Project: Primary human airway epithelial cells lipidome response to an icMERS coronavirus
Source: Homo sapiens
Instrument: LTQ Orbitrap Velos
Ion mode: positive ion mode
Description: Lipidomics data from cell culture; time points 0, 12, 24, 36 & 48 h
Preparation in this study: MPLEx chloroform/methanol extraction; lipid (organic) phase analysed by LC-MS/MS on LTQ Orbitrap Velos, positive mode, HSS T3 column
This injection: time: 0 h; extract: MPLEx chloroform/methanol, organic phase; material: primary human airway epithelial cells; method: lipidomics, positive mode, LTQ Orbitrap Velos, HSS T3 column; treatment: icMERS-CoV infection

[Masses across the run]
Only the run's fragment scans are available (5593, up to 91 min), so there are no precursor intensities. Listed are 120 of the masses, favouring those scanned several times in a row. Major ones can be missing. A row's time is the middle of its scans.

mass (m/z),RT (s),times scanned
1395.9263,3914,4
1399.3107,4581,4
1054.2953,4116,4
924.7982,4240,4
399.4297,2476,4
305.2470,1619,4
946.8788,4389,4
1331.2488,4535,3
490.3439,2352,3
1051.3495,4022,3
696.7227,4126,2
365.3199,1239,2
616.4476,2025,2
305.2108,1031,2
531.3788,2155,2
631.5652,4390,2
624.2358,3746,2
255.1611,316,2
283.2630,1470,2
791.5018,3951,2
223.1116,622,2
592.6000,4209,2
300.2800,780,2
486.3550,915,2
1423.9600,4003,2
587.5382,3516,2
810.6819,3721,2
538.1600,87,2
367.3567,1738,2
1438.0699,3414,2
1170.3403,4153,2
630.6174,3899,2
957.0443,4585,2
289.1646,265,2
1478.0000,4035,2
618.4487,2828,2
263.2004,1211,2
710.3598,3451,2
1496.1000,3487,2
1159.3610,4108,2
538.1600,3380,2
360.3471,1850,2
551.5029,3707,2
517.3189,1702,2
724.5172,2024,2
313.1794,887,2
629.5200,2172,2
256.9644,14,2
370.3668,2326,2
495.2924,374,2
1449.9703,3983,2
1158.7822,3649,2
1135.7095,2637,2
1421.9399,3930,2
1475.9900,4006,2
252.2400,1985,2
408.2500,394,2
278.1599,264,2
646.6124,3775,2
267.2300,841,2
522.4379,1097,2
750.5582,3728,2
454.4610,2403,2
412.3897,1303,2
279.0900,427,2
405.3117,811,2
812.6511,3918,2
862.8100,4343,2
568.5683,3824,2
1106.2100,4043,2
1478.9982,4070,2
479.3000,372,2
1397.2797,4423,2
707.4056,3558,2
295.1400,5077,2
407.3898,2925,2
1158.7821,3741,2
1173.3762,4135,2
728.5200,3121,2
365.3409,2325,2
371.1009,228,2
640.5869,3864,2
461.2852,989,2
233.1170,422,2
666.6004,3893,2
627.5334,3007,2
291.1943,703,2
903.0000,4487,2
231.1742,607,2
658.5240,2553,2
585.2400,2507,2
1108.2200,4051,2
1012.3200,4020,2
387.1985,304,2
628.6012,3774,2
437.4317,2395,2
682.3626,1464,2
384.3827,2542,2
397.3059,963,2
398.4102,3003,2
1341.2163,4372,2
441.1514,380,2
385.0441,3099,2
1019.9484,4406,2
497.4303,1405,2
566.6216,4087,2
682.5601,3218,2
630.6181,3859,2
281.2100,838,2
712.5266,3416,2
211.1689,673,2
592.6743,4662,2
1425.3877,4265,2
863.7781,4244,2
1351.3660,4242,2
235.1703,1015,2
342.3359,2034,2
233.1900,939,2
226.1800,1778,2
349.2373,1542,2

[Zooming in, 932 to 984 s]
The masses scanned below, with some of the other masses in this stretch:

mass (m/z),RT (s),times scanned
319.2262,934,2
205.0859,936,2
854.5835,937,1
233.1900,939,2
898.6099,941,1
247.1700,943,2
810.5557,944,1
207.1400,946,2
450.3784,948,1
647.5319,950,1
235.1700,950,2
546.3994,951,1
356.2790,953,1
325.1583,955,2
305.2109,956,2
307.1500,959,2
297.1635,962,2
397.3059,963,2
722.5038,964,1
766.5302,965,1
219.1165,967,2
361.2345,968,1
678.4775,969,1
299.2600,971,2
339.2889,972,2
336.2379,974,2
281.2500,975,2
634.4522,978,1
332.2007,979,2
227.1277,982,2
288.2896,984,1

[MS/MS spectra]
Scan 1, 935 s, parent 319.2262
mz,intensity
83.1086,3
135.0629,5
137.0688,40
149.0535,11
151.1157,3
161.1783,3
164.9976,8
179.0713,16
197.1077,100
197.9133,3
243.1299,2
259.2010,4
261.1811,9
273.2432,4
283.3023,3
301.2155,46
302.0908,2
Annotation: Ion formula probably C20H31O3+. Some main peaks are unassigned, so the spectrum may be mixed.

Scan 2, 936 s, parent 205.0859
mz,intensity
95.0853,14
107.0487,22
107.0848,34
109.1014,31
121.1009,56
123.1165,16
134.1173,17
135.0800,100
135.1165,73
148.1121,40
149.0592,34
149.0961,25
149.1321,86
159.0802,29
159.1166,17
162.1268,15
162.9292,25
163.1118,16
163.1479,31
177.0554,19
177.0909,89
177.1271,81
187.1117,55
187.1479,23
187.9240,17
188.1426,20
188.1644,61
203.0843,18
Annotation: Ion formula C12H13O3+; adduct and structure open.

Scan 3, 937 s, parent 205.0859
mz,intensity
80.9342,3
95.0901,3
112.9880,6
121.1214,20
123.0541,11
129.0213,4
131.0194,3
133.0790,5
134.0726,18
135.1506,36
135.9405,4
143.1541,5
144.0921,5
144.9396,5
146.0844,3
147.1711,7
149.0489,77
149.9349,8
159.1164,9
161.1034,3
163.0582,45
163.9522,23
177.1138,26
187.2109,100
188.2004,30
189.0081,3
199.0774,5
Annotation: Ion formula C12H13O3+; adduct and structure open. This scan alone may not settle the call. Some main peaks are unassigned, so the spectrum may be mixed.

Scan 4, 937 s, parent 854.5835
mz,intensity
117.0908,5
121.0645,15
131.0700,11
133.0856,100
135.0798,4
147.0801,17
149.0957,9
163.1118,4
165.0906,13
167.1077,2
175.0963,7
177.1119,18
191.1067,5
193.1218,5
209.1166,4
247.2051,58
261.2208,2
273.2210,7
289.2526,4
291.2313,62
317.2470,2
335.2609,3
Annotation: [M+NH4]+ of C43H80O15; a weak lead is CCCCCCCCCc1ccc(OCCOCCOCCOCCOCCOCCOCCOCCOCCOCCOCCOCCOCCOCCO)cc1 or something close to it. Confidence 0.52. Class: Phenol ethers.
Ranked candidates for C43H80O15 [M+NH4]+:
  CCCCCCCCCc1ccc(OCCOCCOCCOCCOCCOCCOCCOCCOCCOCCOCCOCCOCCOCCO)cc1 (0.20)
  CCC(C)CCC(CC)c1ccc(OCCOCCOCCOCCOCCOCCOCCOCCOCCOCCOCCOCCOCCOCCO)cc1 (0.04)
  CCCCCCC(C)(C)c1ccc(OCCOCCOCCOCCOCCOCCOCCOCCOCCOCCOCCOCCOCCOCCO)cc1 (0.03)
  something else (0.73)
Fragment ions:
  291.2313 = C19H31O2+
  289.2526 = C20H33O+
  273.2210 = C19H29O+
  247.2051 = C17H27O+
  209.1166 = C12H17O3+
  193.1218 = C12H17O2+
  191.1067 = C12H15O2+
  177.1119 = C8H17O4+
  175.0963 = C8H15O4+
  165.0906 = C10H13O2+
  163.1118 = C11H15O+
  149.0957 = C10H13O+
  147.0801 = C10H11O+
  133.0856 = C6H13O3+
  131.0700 = C6H11O3+
  121.0645 = C8H9O+
  117.0908 = C6H13O2+

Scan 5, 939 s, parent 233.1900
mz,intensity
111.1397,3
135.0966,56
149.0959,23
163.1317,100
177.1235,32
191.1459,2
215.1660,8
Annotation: Ion formula C16H25O+; adduct and structure open. This scan alone may not settle the call. Some main peaks are unassigned, so the spectrum may be mixed.

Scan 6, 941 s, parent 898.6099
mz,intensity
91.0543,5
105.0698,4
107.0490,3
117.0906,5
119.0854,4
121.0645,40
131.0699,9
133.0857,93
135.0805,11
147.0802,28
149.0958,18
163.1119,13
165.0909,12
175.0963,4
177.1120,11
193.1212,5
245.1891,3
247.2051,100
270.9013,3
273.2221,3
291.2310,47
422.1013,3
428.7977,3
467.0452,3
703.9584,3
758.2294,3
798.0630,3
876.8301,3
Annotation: [M+NH4]+ of C45H84O16; a weak lead is CCCCCCCCCc1ccc(OCCOCCOCCOCCOCCOCCOCCOCCOCCOCCOCCOCCOCCOCCOCCO)cc1 or something close to it. Confidence 0.51.
Ranked candidates for C45H84O16 [M+NH4]+:
  CCCCCCCCCc1ccc(OCCOCCOCCOCCOCCOCCOCCOCCOCCOCCOCCOCCOCCOCCOCCO)cc1 (0.17)
  CCCCCC(C)(CC)c1ccc(OCCOCCOCCOCCOCCOCCOCCOCCOCCOCCOCCOCCOCCOCCOCCO)cc1 (0.04)
  something else (0.79)
Fragment ions:
  291.2310 = C19H31O2+
  247.2051 = C17H27O+
  193.1212 = C12H17O2+
  177.1120 = C8H17O4+
  165.0909 = C10H13O2+
  163.1119 = C11H15O+
  149.0958 = C10H13O+
  147.0802 = C10H11O+
  135.0805 = C9H11O+
  133.0857 = C6H13O3+
  131.0699 = C6H11O3+
  121.0645 = C8H9O+
  119.0854 = C9H11+
  117.0906 = C6H13O2+
  105.0698 = C8H9+
  91.0543 = C7H7+

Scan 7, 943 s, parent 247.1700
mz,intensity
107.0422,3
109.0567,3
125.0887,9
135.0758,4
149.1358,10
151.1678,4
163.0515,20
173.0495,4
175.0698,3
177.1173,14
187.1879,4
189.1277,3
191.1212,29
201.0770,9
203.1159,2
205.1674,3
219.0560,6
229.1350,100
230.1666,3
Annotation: Ion formula C16H23O2+; adduct and structure open. This scan alone may not settle the call. Some main peaks are unassigned, so the spectrum may be mixed.

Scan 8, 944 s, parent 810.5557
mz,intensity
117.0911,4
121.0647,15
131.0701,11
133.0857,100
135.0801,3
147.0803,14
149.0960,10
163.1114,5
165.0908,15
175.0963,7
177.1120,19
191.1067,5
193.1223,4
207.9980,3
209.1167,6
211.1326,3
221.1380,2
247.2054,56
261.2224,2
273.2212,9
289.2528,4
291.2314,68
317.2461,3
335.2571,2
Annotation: [M+NH4]+ of C41H76O14; a weak lead is CCCCCCCCCc1ccc(OCCOCCOCCOCCOCCOCCOCCOCCOCCOCCOCCOCCOCCO)cc1 or something close to it. Confidence 0.53. Class: Phenol ethers.
Ranked candidates for C41H76O14 [M+NH4]+:
  CCCCCCCCCc1ccc(OCCOCCOCCOCCOCCOCCOCCOCCOCCOCCOCCOCCOCCO)cc1 (0.38)
  CCC(C)CCC(CC)c1ccc(OCCOCCOCCOCCOCCOCCOCCOCCOCCOCCOCCOCCOCCO)cc1 (0.06)
  CCCCCCC(C)(C)c1ccc(OCCOCCOCCOCCOCCOCCOCCOCCOCCOCCOCCOCCOCCO)cc1 (0.05)
  CCCCCC(C)(CC)c1ccc(OCCOCCOCCOCCOCCOCCOCCOCCOCCOCCOCCOCCOCCO)cc1 (0.04)
  something else (0.47)
Fragment ions:
  291.2314 = C19H31O2+
  273.2212 = C19H29O+
  247.2054 = C17H27O+
  209.1167 = C12H17O3+
  193.1223 = C12H17O2+
  191.1067 = C12H15O2+
  177.1120 = C8H17O4+
  175.0963 = C8H15O4+
  165.0908 = C10H13O2+
  163.1114 = C11H15O+
  149.0960 = C10H13O+
  147.0803 = C10H11O+
  133.0857 = C6H13O3+
  131.0701 = C6H11O3+
  121.0647 = C8H9O+

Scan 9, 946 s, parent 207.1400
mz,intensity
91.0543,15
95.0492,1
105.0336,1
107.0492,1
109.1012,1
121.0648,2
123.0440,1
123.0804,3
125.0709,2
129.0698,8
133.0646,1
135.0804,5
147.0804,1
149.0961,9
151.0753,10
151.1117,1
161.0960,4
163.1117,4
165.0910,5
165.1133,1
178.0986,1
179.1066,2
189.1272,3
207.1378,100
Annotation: C13H19O2+; most likely C13H18O2 as [M+H]+. No structure assigned. Confidence 0.78.
Fragment ions:
  207.1378 = C13H19O2+ precursor
  189.1272 = C13H17O+
  179.1066 = C11H15O2+
  165.0910 = C10H13O2+
  163.1117 = C11H15O+
  161.0960 = C11H13O+
  151.1117 = C10H15O+
  151.0753 = C9H11O2+
  149.0961 = C10H13O+
  147.0804 = C10H11O+
  135.0804 = C9H11O+
  133.0646 = C9H9O+
  129.0698 = C10H9+
  123.0804 = C8H11O+
  123.0440 = C7H7O2+
  121.0648 = C8H9O+
  107.0492 = C7H7O+
  95.0492 = C6H7O+
  91.0543 = C7H7+

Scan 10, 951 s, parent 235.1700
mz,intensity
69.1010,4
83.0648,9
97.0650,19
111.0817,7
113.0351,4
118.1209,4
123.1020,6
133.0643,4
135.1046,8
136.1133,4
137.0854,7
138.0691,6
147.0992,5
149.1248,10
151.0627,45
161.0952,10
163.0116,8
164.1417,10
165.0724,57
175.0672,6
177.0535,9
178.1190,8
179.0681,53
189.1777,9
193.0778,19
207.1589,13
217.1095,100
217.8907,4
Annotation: Ion formula C15H23O2+; adduct and structure open. This scan alone may not settle the call. Some main peaks are unassigned, so the spectrum may be mixed.

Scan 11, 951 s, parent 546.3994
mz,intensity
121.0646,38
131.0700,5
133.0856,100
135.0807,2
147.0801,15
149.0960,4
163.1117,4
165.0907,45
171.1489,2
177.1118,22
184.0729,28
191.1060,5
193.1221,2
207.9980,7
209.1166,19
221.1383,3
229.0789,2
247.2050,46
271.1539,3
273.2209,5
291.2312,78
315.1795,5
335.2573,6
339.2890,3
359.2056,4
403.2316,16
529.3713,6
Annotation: [M+NH4]+ of C29H52O8; a weak lead is CCCCCCCCCc1ccc(OCCOCCOCCOCCOCCOCCOCCO)cc1 or something close to it. Confidence 0.51.
Ranked candidates for C29H52O8 [M+NH4]+:
  CCCCCCCCCc1ccc(OCCOCCOCCOCCOCCOCCOCCO)cc1 (0.11)
  CCCCCCC(C)(C)c1ccc(OCCOCCOCCOCCOCCOCCOCCO)cc1 (0.11)
  something else (0.78)
Fragment ions:
  529.3713 = C29H53O8+
  403.2316 = C20H35O8+
  359.2056 = C18H31O7+
  315.1795 = C16H27O6+
  291.2312 = C19H31O2+
  273.2209 = C19H29O+
  247.2050 = C17H27O+
  209.1166 = C12H17O3+
  191.1060 = C12H15O2+
  165.0907 = C10H13O2+
  149.0960 = C10H13O+
  147.0801 = C10H11O+
  131.0700 = C6H11O3+
  121.0646 = C8H9O+

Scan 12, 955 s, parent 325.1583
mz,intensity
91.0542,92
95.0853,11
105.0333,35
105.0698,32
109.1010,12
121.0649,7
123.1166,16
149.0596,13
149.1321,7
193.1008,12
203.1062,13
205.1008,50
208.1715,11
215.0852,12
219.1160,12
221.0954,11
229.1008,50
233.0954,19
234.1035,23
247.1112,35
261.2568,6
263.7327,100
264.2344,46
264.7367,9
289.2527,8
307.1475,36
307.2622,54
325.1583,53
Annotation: Ion formula probably C24H21O+. Confidence 0.78.
Fragment ions:
  325.1583 = C24H21O+ precursor
  307.1475 = C24H19+
  247.1112 = C18H15O+
  234.1035 = C17H14O+•
  233.0954 = C17H13O+
  229.1008 = C18H13+
  221.0954 = C16H13O+
  219.1160 = C17H15+
  215.0852 = C17H11+
  205.1008 = C16H13+
  193.1008 = C15H13+
  121.0649 = C8H9O+
  109.1010 = C8H13+
  105.0698 = C8H9+
  105.0333 = C7H5O+
  95.0853 = C7H11+
  91.0542 = C7H7+

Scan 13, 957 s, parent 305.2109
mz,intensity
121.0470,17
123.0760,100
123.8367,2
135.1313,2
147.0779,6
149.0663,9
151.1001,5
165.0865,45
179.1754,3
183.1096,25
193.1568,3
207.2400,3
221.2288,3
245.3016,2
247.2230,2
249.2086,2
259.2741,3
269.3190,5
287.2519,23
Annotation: Ion formula C19H29O3+; adduct and structure open. This scan alone may not settle the call. Some main peaks are unassigned, so the spectrum may be mixed.

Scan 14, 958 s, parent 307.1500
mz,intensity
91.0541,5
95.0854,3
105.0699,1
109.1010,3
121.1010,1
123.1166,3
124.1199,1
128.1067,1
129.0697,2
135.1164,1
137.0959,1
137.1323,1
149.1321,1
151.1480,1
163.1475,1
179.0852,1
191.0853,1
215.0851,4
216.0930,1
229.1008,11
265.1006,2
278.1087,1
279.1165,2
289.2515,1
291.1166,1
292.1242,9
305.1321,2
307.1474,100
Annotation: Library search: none. Formula candidates: C21H20FO+ 0.09. By mass alone: 163.1475 C12H19+, 151.1480 C11H19+, 149.1321 C11H17+, 137.1323 C10H17+, 137.0959 C9H13O+, 135.1164 C10H15+, 129.0697 C10H9+, 128.1067 C7H14NO+, 123.1166 C9H15+, 121.1010 C9H13+, 109.1010 C8H13+, 105.0699 C8H9+, 95.0854 C7H11+, 91.0541 C7H7+.

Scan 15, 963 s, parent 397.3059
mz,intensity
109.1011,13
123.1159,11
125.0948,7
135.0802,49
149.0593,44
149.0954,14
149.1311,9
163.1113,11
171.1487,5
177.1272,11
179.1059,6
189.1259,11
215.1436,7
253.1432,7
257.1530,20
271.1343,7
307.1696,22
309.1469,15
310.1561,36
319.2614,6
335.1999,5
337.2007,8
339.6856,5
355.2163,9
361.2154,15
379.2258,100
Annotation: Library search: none. Formula: undetermined. By mass alone: 135.0802 C9H11O+, 109.1011 C8H13+.

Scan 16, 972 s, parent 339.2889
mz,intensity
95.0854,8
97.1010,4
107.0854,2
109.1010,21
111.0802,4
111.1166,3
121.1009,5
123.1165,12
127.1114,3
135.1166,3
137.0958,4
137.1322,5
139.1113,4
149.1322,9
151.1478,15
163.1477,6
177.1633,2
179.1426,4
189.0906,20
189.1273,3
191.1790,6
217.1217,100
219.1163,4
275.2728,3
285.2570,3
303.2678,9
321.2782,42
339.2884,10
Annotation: Ion formula C21H39O3+; adduct and structure open. Some main peaks are unassigned, so the spectrum may be mixed.

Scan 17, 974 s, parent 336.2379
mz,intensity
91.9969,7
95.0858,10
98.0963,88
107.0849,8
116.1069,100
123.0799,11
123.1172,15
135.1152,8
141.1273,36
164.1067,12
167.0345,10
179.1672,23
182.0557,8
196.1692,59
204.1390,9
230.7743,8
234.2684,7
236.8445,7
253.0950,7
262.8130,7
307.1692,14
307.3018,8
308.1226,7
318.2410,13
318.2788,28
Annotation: Ion formula probably C16H34NO6+. The call may need more than this one scan. Confidence 0.63.
Fragment ions:
  204.1390 = C13H18NO+
  164.1067 = C10H14NO+
  141.1273 = C9H17O+
  123.1172 = C9H15+
  123.0799 = C8H11O+
  107.0849 = C8H11+
  95.0858 = C7H11+

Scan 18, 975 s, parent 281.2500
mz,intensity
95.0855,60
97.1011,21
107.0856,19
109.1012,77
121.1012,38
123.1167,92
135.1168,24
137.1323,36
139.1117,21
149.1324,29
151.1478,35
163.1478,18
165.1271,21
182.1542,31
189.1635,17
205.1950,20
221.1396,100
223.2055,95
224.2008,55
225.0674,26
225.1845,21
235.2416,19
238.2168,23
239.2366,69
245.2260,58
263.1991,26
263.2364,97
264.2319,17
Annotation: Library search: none. Formula: undetermined.

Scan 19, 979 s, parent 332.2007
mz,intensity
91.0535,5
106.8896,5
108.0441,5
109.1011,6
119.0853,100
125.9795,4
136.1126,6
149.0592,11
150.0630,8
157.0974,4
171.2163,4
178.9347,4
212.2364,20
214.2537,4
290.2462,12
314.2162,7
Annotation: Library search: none. Formula candidates: C23H26NO+ 0.71. Top candidate: [M+H]+ of C23H25NO. Under C23H26NO+: fragments: 136.1126 C9H14N+, 119.0853 C9H11+, 109.1011 C8H13+, 108.0441 C6H6NO+, 91.0535 C7H7+.

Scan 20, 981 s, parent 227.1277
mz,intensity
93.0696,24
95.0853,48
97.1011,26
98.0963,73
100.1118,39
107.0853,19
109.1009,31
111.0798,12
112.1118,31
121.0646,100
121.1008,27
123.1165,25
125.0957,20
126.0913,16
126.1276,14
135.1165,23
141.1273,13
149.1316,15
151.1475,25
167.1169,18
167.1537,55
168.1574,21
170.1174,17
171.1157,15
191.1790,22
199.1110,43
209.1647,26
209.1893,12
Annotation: Ion formula probably C12H19O4+. Confidence 0.80.
Fragment ions:
  149.1316 = C11H17+
  141.1273 = C9H17O+
  135.1165 = C10H15+
  125.0957 = C8H13O+
  123.1165 = C9H15+
  121.1008 = C9H13+
  121.0646 = C8H9O+
  111.0798 = C7H11O+
  109.1009 = C8H13+
  107.0853 = C8H11+
  97.1011 = C7H13+
  95.0853 = C7H11+
  93.0696 = C7H9+

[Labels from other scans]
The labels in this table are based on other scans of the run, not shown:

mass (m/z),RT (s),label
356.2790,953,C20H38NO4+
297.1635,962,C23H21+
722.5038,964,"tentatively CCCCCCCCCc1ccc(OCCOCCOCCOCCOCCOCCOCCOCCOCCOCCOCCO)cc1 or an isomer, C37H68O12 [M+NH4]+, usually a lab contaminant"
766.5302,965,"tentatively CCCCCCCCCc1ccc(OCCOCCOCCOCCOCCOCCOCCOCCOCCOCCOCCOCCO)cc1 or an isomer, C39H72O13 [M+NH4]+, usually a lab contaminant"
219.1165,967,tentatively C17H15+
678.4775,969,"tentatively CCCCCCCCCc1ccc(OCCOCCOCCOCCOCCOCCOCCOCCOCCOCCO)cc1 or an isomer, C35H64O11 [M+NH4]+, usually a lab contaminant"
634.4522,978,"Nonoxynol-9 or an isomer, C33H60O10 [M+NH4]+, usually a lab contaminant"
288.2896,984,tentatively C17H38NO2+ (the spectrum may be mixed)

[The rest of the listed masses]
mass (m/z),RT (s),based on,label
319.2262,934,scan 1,tentatively C20H31O3+ (the spectrum may be mixed)
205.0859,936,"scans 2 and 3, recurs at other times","probably C12H13O3+ (perhaps background, or a peak's tail)"
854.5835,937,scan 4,"tentatively CCCCCCCCCc1ccc(OCCOCCOCCOCCOCCOCCOCCOCCOCCOCCOCCOCCOCCOCCO)cc1 or an isomer, C43H80O15 [M+NH4]+, usually a lab contaminant"
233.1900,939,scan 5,probably C16H25O+ (the spectrum may be mixed)
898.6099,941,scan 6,"tentatively CCCCCCCCCc1ccc(OCCOCCOCCOCCOCCOCCOCCOCCOCCOCCOCCOCCOCCOCCOCCO)cc1 or an isomer, C45H84O16 [M+NH4]+, usually a lab contaminant"
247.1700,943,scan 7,probably C16H23O2+ (the spectrum may be mixed)
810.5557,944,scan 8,"tentatively CCCCCCCCCc1ccc(OCCOCCOCCOCCOCCOCCOCCOCCOCCOCCOCCOCCOCCO)cc1 or an isomer, C41H76O14 [M+NH4]+, usually a lab contaminant"
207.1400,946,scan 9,probably C13H18O2 [M+H]+
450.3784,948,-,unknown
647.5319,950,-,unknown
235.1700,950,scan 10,probably C15H23O2+ (the spectrum may be mixed)
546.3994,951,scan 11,"tentatively CCCCCCCCCc1ccc(OCCOCCOCCOCCOCCOCCOCCO)cc1 or an isomer, C29H52O8 [M+NH4]+, usually a lab contaminant"
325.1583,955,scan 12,tentatively C24H21O+
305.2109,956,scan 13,probably C19H29O3+ (the spectrum may be mixed)
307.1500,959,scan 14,unknown
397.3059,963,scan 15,unknown
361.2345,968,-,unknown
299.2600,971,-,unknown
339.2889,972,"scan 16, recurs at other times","probably C21H39O3+ (the spectrum may be mixed) (perhaps background, or a peak's tail)"
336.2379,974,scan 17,tentatively C16H34NO6+
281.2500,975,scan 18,unknown
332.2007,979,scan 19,unknown
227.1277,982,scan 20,tentatively C12H19O4+